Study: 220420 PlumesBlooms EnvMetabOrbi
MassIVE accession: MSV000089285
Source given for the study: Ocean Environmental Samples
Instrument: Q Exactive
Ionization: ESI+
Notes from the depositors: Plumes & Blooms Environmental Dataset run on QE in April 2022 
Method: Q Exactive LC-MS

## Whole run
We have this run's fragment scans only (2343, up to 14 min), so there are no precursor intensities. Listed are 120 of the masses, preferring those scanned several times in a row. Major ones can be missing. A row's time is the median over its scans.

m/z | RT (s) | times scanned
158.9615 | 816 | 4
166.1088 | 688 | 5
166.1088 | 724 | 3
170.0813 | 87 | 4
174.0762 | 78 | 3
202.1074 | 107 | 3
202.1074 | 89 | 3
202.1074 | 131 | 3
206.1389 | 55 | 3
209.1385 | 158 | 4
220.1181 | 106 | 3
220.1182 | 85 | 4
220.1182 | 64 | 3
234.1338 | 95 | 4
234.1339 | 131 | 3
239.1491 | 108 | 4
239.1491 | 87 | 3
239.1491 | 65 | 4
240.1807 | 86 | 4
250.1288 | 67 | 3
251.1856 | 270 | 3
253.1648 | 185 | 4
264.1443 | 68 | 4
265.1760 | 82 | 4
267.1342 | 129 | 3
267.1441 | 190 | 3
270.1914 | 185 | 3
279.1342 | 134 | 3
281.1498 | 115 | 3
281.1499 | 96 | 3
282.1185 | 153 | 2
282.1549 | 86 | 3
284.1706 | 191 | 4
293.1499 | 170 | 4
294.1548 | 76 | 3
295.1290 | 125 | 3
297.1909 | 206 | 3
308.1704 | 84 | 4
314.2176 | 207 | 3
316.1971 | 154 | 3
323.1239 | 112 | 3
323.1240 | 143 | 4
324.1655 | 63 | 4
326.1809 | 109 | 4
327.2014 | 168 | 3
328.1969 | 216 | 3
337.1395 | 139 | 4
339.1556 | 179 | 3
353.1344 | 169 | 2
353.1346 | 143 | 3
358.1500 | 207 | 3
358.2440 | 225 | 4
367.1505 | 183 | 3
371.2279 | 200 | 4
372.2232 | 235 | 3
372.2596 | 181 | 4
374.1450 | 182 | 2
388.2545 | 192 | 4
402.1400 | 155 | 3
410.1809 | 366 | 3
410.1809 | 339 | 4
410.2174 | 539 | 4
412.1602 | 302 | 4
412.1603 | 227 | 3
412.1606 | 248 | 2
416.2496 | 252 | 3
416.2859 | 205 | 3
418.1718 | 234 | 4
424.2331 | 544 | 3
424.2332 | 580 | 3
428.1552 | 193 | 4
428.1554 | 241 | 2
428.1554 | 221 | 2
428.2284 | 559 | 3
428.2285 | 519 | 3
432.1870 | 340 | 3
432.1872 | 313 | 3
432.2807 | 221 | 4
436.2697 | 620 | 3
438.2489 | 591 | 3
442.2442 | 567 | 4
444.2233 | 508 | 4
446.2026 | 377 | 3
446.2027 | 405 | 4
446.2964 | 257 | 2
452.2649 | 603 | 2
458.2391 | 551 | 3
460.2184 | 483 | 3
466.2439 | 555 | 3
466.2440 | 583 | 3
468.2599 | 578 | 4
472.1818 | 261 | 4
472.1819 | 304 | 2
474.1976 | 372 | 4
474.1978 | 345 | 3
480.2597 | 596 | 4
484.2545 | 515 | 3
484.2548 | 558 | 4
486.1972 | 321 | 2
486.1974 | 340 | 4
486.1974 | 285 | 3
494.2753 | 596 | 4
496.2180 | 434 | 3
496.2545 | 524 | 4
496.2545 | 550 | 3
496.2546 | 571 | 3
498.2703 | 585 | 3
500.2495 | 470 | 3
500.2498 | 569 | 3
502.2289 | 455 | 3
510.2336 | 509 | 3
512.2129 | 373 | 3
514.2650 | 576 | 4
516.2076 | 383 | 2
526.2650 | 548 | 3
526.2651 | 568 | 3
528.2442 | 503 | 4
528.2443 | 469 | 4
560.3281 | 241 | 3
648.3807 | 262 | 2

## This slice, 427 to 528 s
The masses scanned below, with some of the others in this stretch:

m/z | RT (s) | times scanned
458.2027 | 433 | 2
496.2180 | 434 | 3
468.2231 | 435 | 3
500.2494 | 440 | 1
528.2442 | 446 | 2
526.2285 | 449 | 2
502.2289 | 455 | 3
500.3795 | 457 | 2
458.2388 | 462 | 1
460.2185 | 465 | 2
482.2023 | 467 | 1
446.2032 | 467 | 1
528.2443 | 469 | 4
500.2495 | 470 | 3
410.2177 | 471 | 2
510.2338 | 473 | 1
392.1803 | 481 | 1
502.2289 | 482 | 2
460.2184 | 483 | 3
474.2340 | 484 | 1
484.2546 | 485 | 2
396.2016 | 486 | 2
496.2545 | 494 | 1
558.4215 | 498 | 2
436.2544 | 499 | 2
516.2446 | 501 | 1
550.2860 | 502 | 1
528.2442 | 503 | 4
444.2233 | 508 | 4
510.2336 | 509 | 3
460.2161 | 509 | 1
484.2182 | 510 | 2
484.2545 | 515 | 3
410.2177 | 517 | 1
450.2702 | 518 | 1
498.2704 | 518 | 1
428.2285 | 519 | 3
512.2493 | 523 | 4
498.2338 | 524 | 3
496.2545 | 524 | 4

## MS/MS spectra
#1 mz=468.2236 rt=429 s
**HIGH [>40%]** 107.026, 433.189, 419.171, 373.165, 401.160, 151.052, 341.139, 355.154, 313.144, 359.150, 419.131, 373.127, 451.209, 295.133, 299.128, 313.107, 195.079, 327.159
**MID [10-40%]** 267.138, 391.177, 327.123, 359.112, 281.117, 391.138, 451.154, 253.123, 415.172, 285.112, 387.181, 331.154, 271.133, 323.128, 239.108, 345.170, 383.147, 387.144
Composition C23H34NO9+; not identified further.

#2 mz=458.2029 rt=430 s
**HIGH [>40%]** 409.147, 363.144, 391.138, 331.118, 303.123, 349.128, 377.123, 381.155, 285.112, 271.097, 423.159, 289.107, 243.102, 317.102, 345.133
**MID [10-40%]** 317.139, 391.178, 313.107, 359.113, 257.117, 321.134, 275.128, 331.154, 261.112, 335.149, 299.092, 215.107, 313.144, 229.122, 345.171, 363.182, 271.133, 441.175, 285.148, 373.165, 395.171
C21H32NO10+; most likely C21H28O10 as [M+NH4]+. No structure assigned.
Peak assignments:
441.175 C21H29O10+
395.171 C20H27O8+
391.138 C20H23O8+
381.155 C19H25O8+
377.123 C19H21O8+
363.182 C20H27O6+
363.144 C19H23O7+
359.113 C19H19O7+
349.128 C18H21O7+
345.171 C20H25O5+
345.133 C19H21O6+
335.149 C18H23O6+
331.154 C19H23O5+
331.118 C18H19O6+
321.134 C17H21O6+
317.139 C18H21O5+
313.144 C19H21O4+
313.107 C18H17O5+
285.148 C18H21O3+
275.128 C16H19O4+
261.112 C15H17O4+
243.102 C15H15O3+
229.122 C15H17O2+
215.107 C14H15O2+

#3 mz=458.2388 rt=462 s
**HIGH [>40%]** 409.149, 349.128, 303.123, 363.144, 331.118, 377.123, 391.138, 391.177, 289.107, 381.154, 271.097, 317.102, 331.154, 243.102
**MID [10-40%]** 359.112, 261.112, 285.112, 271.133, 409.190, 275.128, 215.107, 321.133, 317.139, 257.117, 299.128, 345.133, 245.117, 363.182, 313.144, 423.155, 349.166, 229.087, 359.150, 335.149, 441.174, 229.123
C22H36NO9+; most likely C22H32O9 as [M+NH4]+. No structure assigned. Some main peaks are unassigned, so the spectrum may be mixed.

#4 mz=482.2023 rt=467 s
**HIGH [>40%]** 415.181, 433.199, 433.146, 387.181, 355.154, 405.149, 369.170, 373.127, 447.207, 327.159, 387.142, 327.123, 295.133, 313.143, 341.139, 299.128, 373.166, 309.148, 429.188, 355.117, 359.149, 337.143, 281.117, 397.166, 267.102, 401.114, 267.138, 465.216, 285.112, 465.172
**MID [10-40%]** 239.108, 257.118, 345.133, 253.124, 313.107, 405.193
C23H32NO10+; most likely C23H28O10 as [M+NH4]+. No structure assigned.

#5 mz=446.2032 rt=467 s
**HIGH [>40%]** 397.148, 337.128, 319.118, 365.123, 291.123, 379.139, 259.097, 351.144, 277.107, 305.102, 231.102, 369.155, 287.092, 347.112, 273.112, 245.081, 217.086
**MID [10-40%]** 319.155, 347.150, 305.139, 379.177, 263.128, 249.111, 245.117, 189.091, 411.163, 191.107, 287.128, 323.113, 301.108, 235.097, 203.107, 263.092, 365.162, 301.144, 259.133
C20H32NO10+; most likely C20H28O10 as [M+NH4]+. No structure assigned.
Peak assignments:
379.139 C19H23O8+
369.155 C18H25O8+
365.123 C18H21O8+
351.144 C18H23O7+
347.150 C19H23O6+
347.112 C18H19O7+
337.128 C17H21O7+
319.155 C18H23O5+
319.118 C17H19O6+
305.139 C17H21O5+
301.144 C18H21O4+
301.108 C17H17O5+
287.128 C17H19O4+
263.128 C15H19O4+
245.117 C15H17O3+
245.081 C14H13O4+
235.097 C13H15O4+
231.102 C14H15O3+
217.086 C13H13O3+
203.107 C13H15O2+
191.107 C12H15O2+
189.091 C12H13O2+

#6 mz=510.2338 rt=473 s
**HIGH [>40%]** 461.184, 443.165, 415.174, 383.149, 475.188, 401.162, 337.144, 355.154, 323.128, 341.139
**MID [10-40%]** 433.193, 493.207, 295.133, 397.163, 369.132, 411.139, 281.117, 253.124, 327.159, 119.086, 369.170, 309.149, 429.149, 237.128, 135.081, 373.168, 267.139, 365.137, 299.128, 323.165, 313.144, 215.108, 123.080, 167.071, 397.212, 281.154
Composition C25H36NO10+; not identified further.

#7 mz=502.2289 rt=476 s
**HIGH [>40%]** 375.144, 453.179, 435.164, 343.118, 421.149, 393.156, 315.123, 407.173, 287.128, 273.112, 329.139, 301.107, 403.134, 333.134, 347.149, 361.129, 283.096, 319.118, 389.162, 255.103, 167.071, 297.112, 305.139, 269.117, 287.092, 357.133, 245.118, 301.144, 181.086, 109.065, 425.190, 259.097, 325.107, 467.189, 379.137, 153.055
Probably not a sample metabolite as such: calcium adduct ion, CaC18H39N4O8Na+.

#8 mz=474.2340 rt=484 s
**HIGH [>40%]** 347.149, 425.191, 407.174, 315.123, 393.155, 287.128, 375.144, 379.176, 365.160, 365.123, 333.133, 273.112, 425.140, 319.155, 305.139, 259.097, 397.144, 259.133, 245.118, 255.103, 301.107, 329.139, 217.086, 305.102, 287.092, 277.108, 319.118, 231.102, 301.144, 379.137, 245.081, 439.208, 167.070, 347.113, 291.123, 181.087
Best ion formula, uncertain: C22H36NO10+. Some main peaks are unassigned, so the spectrum may be mixed.

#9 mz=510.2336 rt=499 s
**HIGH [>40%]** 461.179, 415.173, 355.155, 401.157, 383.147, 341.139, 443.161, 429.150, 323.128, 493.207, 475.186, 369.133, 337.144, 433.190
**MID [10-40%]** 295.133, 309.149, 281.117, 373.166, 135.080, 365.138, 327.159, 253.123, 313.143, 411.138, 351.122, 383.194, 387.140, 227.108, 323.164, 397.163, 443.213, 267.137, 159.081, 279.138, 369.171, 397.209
Composition C25H36NO10+; not identified further.

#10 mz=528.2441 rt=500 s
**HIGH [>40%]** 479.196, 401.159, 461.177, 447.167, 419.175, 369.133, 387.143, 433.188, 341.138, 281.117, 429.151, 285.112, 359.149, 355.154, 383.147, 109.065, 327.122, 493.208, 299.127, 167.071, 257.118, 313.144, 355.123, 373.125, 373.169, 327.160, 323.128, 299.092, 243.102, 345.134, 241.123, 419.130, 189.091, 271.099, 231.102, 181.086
Best ion formula, uncertain: C25H38NO11+.

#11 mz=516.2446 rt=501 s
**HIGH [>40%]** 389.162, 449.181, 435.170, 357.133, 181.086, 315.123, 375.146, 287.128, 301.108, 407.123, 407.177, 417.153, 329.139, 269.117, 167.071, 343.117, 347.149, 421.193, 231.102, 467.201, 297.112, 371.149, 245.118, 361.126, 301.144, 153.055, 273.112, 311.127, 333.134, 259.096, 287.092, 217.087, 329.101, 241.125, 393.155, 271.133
Best ion formula, uncertain: C24H38NO11+. This ion alone may not settle the call.

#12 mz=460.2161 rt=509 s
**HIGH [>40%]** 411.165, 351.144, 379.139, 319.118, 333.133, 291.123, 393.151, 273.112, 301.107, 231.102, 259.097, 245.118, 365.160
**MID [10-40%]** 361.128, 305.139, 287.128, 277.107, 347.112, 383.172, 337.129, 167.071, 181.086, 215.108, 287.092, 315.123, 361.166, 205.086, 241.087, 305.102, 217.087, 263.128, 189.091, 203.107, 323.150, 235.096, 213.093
C21H34NO10+; most likely C21H30O10 as [M+NH4]+. No structure assigned.
Peak assignments:
411.165 C20H27O9+
383.172 C19H27O8+
379.139 C19H23O8+
365.160 C19H25O7+
361.166 C20H25O6+
361.128 C19H21O7+
351.144 C18H23O7+
347.112 C18H19O7+
333.133 C18H21O6+
323.150 C17H23O6+
315.123 C18H19O5+
263.128 C15H19O4+
245.118 C15H17O3+
241.087 C15H13O3+
235.096 C13H15O4+
231.102 C14H15O3+
217.087 C13H13O3+
215.108 C14H15O2+
205.086 C12H13O3+
203.107 C13H15O2+
189.091 C12H13O2+
181.086 C10H13O3+
167.071 C9H11O3+

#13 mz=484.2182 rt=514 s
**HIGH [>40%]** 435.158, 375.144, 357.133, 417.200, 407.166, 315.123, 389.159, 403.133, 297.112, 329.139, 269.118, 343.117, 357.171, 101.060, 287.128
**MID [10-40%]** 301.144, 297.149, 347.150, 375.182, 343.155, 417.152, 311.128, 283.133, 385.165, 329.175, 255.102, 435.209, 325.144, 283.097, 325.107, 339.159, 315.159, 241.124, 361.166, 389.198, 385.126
Best ion formula, uncertain: C23H34NO10+. The call may need more than this one scan.
Peak assignments:
417.200 C19H31NO9+•
389.198 C22H29O6+
389.159 C21H25O7+
385.165 C22H25O6+
375.144 C20H23O7+
361.166 C20H25O6+
357.171 C21H25O5+
357.133 C20H21O6+
347.150 C19H23O6+
343.155 C20H23O5+
339.159 C21H23O4+
329.175 C20H25O4+
325.144 C20H21O4+
315.159 C19H23O4+
301.144 C18H21O4+
287.128 C17H19O4+
255.102 C16H15O3+
241.124 C16H17O2+
101.060 C5H9O2+

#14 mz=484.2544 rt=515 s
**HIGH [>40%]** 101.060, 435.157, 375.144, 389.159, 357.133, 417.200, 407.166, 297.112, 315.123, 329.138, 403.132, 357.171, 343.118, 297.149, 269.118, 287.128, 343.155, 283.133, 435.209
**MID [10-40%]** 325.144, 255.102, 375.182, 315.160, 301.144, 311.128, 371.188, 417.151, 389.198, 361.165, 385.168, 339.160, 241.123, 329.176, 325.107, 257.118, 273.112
Composition C24H38NO9+; not identified further. This scan alone may not settle the call. Some main peaks are unassigned, so the spectrum may be mixed.

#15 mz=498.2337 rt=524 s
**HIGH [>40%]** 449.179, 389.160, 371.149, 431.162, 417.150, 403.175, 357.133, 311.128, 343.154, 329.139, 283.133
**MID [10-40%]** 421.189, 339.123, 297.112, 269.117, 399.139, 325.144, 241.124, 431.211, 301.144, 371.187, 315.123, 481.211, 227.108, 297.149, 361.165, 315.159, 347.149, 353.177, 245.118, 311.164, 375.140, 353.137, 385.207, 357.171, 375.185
Best ion formula, uncertain: C24H36NO10+.

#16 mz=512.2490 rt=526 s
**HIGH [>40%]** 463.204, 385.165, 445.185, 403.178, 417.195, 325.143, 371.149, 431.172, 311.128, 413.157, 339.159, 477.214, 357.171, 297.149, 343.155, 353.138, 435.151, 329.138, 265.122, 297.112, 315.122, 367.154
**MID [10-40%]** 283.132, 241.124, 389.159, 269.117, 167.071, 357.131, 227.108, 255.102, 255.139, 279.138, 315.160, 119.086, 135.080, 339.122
C25H38NO10+; most likely C25H34O10 as [M+NH4]+. No structure assigned.

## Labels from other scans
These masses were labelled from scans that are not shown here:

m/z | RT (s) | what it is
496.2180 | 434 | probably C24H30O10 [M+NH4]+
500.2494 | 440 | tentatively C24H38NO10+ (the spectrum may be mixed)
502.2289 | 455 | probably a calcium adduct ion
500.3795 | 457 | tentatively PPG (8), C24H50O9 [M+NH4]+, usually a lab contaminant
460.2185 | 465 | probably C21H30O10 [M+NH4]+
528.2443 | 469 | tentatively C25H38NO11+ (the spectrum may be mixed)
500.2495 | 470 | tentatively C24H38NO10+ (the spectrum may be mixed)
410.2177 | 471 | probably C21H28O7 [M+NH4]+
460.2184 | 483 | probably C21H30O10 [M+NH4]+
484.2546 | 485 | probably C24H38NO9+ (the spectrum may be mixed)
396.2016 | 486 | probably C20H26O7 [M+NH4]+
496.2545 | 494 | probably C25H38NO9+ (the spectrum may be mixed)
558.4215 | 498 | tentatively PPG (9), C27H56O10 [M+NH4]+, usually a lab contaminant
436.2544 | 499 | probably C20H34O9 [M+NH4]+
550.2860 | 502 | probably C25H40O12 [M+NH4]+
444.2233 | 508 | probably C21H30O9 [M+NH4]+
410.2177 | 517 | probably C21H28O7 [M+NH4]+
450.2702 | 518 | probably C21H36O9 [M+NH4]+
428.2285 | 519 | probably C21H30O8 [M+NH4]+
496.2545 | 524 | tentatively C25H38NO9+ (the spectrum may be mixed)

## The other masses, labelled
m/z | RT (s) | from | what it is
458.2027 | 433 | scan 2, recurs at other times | probably C21H28O10 [M+NH4]+ (perhaps background, or a peak's tail)
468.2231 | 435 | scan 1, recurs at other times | probably C23H34NO9+ (perhaps background, or a peak's tail)
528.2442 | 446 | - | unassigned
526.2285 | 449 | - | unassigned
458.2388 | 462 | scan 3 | probably C22H32O9 [M+NH4]+ (the spectrum may be mixed)
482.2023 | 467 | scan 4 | probably C23H28O10 [M+NH4]+
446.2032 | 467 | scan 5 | probably C20H28O10 [M+NH4]+
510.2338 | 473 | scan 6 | probably C25H36NO10+
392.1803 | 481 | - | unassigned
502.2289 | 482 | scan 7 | probably a calcium adduct ion
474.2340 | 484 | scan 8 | tentatively C22H36NO10+ (the spectrum may be mixed)
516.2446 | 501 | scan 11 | tentatively C24H38NO11+
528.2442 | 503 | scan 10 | tentatively C25H38NO11+
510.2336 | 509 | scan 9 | probably C25H36NO10+
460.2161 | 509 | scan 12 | probably C21H30O10 [M+NH4]+
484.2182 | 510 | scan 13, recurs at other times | tentatively C23H34NO10+ (perhaps background, or a peak's tail)
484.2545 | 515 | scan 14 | probably C24H38NO9+ (the spectrum may be mixed)
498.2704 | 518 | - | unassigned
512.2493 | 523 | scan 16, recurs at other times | probably C25H34O10 [M+NH4]+ (perhaps background, or a peak's tail)
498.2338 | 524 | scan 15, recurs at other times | tentatively C24H36NO10+ (perhaps background, or a peak's tail)